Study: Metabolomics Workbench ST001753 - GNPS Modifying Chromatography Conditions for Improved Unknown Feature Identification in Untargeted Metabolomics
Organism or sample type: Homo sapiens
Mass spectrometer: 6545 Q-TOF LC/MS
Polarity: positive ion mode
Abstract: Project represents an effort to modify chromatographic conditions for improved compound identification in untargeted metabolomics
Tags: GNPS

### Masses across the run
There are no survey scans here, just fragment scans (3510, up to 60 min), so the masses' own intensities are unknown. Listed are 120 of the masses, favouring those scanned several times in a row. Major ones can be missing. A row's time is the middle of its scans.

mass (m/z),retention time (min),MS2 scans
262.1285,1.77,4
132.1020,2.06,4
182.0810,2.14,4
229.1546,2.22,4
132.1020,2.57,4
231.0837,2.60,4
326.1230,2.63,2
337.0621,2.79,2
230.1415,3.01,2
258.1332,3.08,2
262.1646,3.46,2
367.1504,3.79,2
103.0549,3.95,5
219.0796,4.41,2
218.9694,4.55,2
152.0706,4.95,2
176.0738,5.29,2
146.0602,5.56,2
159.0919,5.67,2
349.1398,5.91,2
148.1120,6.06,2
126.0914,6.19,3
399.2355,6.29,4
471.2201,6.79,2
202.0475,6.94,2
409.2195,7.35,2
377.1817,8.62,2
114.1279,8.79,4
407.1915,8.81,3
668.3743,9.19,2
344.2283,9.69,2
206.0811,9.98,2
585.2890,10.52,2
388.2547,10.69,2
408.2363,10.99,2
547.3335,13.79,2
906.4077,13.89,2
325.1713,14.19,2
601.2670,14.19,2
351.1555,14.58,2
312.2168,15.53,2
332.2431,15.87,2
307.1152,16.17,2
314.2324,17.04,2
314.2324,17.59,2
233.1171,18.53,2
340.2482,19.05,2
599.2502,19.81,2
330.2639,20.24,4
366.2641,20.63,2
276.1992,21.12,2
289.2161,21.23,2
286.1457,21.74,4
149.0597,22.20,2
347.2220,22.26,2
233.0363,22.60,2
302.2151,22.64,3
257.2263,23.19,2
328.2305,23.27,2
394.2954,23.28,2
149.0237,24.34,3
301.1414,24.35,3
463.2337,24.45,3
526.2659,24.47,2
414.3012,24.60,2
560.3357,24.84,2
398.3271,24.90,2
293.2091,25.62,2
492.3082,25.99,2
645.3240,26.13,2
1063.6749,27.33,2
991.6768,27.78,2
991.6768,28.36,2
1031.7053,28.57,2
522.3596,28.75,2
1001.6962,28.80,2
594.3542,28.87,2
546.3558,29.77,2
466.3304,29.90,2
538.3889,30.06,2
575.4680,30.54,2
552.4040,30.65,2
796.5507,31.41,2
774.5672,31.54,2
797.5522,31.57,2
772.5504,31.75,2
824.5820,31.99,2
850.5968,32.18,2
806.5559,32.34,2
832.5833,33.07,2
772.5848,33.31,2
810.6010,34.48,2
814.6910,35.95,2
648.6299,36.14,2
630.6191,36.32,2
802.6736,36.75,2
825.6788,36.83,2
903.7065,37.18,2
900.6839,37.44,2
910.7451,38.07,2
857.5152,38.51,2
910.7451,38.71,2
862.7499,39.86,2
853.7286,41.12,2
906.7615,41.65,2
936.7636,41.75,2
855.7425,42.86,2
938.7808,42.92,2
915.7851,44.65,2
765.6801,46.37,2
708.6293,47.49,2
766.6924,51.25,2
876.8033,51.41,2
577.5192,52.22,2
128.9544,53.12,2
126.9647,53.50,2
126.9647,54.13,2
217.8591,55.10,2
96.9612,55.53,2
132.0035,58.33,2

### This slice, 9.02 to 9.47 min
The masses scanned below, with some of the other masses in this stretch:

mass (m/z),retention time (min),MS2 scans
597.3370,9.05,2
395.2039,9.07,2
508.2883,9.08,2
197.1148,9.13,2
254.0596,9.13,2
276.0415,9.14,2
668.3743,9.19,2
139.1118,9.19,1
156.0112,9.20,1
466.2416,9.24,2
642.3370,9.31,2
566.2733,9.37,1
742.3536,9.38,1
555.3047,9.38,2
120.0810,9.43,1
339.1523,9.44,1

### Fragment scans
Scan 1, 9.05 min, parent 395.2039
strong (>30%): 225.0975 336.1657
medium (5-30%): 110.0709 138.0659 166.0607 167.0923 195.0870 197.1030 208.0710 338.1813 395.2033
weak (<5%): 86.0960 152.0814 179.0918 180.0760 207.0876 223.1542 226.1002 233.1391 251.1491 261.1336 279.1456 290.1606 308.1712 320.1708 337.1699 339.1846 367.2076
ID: Fragment formulas: 338.1813 C15H24N5O4+, 336.1657 C15H22N5O4+, 225.0975 C9H13N4O3+, 110.0709 C5H8N3+. Likely formula C17H26N6O5 ([M+H]+, ion C17H27N6O5+).

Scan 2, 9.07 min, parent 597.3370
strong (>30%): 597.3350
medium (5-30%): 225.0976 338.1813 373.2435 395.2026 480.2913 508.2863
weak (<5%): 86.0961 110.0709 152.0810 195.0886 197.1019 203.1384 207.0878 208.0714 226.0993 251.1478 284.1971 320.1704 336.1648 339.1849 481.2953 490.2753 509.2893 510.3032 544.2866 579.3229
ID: Peaks explained: 508.2863 C23H38N7O6+, 395.2026 C17H27N6O5+. Likely formula C26H44N8O8 ([M+H]+, ion C26H45N8O8+). Class: Polypeptides.

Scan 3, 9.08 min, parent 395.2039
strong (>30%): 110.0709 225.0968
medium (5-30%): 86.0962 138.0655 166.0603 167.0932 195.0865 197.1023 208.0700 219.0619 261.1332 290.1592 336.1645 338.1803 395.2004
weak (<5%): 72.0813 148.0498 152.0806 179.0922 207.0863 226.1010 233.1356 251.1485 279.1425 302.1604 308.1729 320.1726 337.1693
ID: Fragment formulas: 338.1803 C15H24N5O4+, 336.1645 C15H22N5O4+, 225.0968 C9H13N4O3+, 110.0709 C5H8N3+. Likely formula C17H26N6O5 ([M+H]+, ion C17H27N6O5+).

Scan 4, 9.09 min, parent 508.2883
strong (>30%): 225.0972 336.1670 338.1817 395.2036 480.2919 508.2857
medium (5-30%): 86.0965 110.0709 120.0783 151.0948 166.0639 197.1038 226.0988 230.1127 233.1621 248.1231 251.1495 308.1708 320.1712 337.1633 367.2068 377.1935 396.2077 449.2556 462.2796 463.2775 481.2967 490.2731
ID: Assigned ions: 480.2919 C22H38N7O5+, 395.2036 C17H27N6O5+, 225.0972 C9H13N4O3+. Likely formula C23H37N7O6 ([M+H]+, ion C23H38N7O6+).

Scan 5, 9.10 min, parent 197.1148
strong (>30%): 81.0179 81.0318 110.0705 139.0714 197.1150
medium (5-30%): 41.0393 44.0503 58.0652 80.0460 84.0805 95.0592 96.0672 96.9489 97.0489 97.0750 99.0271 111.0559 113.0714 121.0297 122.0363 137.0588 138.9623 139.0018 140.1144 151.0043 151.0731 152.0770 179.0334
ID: Neutral losses: C2H6O to 151.0731. Fragments with one fitting formula: 110.0705 C5H8N3+, 58.0652 C3H8N+, 44.0503 C2H6N+, 41.0393 C3H5+. Possible markers: 110.0705 (histidine immonium). Ranked ion formulas (unconfirmed): C7H13N6O+ 0.10.

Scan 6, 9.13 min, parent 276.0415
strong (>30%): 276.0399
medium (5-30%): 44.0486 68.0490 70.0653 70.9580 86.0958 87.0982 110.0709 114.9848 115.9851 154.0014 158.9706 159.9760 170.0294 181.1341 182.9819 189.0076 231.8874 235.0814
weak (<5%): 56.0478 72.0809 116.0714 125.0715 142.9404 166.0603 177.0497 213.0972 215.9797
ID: Composition C10H11N3NaO3S+; not identified further. Another ion of the same compound would help confirm this.

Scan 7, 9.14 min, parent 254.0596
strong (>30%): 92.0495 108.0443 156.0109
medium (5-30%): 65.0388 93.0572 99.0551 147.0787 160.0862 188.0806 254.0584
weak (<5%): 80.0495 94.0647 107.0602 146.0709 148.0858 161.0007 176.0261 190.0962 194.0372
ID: Fragments: 156.0109 C6H6NO2S+, 108.0443 C6H6NO+, 92.0495 C6H6N+. Likely formula C10H11N3O3S ([M+H]+, ion C10H12N3O3S+). Class: Benzene and substituted derivatives.

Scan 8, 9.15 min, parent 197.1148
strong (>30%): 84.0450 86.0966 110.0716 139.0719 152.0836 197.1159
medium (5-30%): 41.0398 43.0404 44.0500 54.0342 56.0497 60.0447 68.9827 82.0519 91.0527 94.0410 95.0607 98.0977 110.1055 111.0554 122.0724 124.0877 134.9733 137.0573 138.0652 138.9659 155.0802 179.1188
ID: Fragments with one fitting formula: 138.0652 C6H8N3O+, 86.0966 C5H12N+, 60.0447 C2H6NO+, 44.0500 C2H6N+. Possible markers: 86.0966 (leucine or isoleucine immonium). Ranked ion formulas (unconfirmed): C7H13N6O+ 0.12.

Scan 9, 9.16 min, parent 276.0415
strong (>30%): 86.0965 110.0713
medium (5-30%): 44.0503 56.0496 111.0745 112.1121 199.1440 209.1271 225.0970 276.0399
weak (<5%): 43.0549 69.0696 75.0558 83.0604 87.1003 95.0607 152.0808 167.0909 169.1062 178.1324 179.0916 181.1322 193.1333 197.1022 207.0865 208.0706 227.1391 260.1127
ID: Comes out with scan 7, and together they fit one molecule, C10H11N3O3S, as [M+H]+ there and [M+Na]+ here. So this ion is probably C10H11N3NaO3S+.

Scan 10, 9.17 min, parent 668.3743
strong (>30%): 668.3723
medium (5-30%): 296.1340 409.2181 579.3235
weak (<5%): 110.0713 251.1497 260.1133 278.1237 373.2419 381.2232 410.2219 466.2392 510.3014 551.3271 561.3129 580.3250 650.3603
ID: Neutral losses: H2O to 650.3603. Assigned product ions: 579.3235 C26H43N8O7+, 466.2392 C20H32N7O6+, 110.0713 C5H8N3+. Likely formula C29H49N9O9 ([M+H]+, ion C29H50N9O9+). Class: Polypeptides.

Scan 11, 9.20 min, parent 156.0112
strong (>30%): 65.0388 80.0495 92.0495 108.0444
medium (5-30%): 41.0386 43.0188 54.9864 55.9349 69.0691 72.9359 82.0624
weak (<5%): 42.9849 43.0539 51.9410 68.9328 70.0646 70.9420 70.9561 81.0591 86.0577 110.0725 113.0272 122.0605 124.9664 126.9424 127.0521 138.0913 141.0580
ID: Assigned product ions: 92.0495 C6H6N+, 65.0388 C5H5+. Composition C6H6NO2S+; not identified further.
Candidates for C6H7NO3S [M+H-H2O]+, with the chance of each:
  Aniline-2-sulfonic acid, Nc1ccccc1S(=O)(=O)O: 0.50
  Sulfanilic acid, Nc1ccc(S(=O)(=O)O)cc1: 0.05
  other: 0.45

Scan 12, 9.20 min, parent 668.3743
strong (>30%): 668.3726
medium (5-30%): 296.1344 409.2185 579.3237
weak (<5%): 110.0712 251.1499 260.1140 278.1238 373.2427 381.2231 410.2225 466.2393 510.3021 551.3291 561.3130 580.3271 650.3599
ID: Neutral losses: H2O to 650.3599. Likely formula C29H49N9O9 ([M+H]+, ion C29H50N9O9+). Class: Polypeptides.

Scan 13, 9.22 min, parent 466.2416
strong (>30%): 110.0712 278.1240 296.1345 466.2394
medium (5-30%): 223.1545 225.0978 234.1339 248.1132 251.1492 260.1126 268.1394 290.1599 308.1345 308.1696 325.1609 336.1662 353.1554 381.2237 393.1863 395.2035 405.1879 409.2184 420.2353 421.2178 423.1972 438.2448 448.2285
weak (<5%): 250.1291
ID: Assigned ions: 438.2448 C19H32N7O5+, 423.1972 C18H27N6O6+, 405.1879 C18H25N6O5+, 296.1345 C12H18N5O4+, 278.1240 C12H16N5O3+, 110.0712 C5H8N3+. Likely formula C20H31N7O6 ([M+H]+, ion C20H32N7O6+). Class: Carboxylic acids and derivatives.

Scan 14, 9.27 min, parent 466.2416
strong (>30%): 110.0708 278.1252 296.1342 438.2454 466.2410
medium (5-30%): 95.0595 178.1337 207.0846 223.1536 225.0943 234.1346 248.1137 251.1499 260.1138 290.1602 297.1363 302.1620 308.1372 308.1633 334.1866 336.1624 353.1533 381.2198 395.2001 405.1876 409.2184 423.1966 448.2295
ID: Assigned product ions: 448.2295 C20H30N7O5+, 438.2454 C19H32N7O5+, 423.1966 C18H27N6O6+, 296.1342 C12H18N5O4+, 278.1252 C12H16N5O3+, 110.0708 C5H8N3+. Likely formula C20H31N7O6 ([M+H]+, ion C20H32N7O6+). Class: Carboxylic acids and derivatives.

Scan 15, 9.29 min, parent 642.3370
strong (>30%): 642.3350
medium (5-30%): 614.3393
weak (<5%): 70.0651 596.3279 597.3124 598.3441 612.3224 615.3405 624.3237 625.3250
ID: Neutral losses: H2O to 624.3237, CO to 614.3393, CH2O to 612.3224. Fragments with one fitting formula: 70.0651 C4H8N+. Ranked ion formulas (unconfirmed): C28H52NO15+ 0.43; C46H44NO2+ 0.29.

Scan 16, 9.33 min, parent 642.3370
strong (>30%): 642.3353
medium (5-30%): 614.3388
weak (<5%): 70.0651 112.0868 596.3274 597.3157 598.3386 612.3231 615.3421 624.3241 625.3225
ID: Neutral losses: H2O to 624.3241, CO to 614.3388, CH2O to 612.3231, CH3NO to 597.3157. Fragments with one fitting formula: 70.0651 C4H8N+. Ranked ion formulas (unconfirmed): C34H48N3O9+ 0.16.

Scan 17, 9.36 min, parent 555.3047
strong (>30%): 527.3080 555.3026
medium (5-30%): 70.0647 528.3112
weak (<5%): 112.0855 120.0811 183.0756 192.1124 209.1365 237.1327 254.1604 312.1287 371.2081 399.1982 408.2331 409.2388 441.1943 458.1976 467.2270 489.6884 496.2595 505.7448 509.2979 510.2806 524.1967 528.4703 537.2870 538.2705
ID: Fragment formulas: 527.3080 C26H39N8O4+, 70.0647 C4H8N+. Likely formula C27H38N8O5 ([M+H]+, ion C27H39N8O5+). Class: Carboxylic acids and derivatives.
Candidates for C27H38N8O5 [M+H]+, with the chance of each:
  N=C(N)NCCCC1NC(=O)C(Cc2ccccc2)NC(=O)CNC(=O)C2CCCN2C(=O)C2CCCN2C1=O (in silico): 0.07
  N=C(N)NCCCC1NC(=O)C2CCCN2C(=O)C(Cc2ccccc2)NC(=O)CNC(=O)C2CCCN2C1=O (in silico): 0.05
  N=C(N)NCCCC1NC(=O)C2CCCN2C(=O)CNC(=O)C2CCCN2C(=O)C(Cc2ccccc2)NC1=O (in silico): 0.03
  other: 0.85

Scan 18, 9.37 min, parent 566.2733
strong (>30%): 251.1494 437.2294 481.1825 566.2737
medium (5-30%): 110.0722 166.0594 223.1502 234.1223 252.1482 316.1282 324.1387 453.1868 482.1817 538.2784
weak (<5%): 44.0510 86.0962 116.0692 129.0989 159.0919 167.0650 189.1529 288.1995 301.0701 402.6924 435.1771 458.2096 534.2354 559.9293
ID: Peaks explained: 481.1825 C23H25N6O6+, 234.1223 C12H16N3O2+. Likely formula C28H35N7O6 ([M+H]+, ion C28H36N7O6+). Class: Carboxylic acids and derivatives.

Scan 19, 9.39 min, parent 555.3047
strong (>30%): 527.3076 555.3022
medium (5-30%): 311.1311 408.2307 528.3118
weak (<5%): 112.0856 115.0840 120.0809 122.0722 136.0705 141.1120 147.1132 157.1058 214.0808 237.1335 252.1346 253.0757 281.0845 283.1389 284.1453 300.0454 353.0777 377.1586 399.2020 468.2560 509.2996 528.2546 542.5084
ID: Neutral losses: CO to 527.3076. Likely formula C27H38N8O5 ([M+H]+, ion C27H39N8O5+). A better scan would help confirm this.
Candidates for C27H38N8O5 [M+H]+, with the chance of each:
  N=C(N)NCCCC1NC(=O)C(Cc2ccccc2)NC(=O)CNC(=O)C2CCCN2C(=O)C2CCCN2C1=O (in silico): 0.06
  N=C(N)NCCCC1NC(=O)C2CCCN2C(=O)C(Cc2ccccc2)NC(=O)CNC(=O)C2CCCN2C1=O (in silico): 0.04
  other: 0.90

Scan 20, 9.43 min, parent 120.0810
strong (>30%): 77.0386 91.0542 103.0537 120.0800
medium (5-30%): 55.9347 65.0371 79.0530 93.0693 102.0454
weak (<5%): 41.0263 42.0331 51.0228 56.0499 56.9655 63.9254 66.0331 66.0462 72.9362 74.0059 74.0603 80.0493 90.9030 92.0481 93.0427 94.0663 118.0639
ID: Peaks explained: 103.0537 C8H7+, 91.0542 C7H7+, 77.0386 C6H5+. Composition C8H10N+; not identified further.

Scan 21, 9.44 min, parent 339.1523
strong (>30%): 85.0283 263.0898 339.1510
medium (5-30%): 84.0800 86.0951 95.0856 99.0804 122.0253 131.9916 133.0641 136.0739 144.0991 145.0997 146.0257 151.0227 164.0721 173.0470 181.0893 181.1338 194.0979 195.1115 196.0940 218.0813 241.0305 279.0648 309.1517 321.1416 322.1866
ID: Neutral losses: H2O to 321.1416, C8H13NO5 to 136.0739. Fragments with one fitting formula: 95.0856 C7H11+, 85.0283 C4H5O2+, 84.0800 C5H10N+. Possible markers: 84.0800 (lysine or pipecolate immonium).

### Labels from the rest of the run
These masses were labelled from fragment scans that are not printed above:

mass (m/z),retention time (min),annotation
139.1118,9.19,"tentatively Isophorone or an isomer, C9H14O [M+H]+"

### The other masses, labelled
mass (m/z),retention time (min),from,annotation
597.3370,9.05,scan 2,probably C26H44N8O8 [M+H]+
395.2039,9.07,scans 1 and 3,probably C17H26N6O5 [M+H]+
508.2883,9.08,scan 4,probably C23H37N7O6 [M+H]+
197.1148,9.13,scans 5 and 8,no label
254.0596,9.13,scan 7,probably C10H11N3O3S [M+H]+
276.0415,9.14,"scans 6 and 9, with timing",probably [M+Na]+ of the molecule that gives 254.0596 (C10H11N3O3S)
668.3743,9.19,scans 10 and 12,probably C29H49N9O9 [M+H]+
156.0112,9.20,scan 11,C6H6NO2S+
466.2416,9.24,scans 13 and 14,probably C20H31N7O6 [M+H]+
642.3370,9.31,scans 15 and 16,no label
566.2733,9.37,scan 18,probably C28H35N7O6 [M+H]+
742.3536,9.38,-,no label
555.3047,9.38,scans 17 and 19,probably C27H38N8O5 [M+H]+
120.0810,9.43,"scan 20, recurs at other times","C8H10N+ (perhaps background, or a peak's tail)"
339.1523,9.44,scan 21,no label

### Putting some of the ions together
- At 9.13 min, 2 masses probably come from one molecule, C10H11N3O3S: 254.0596 [M+H]+ and 276.0415 [M+Na]+.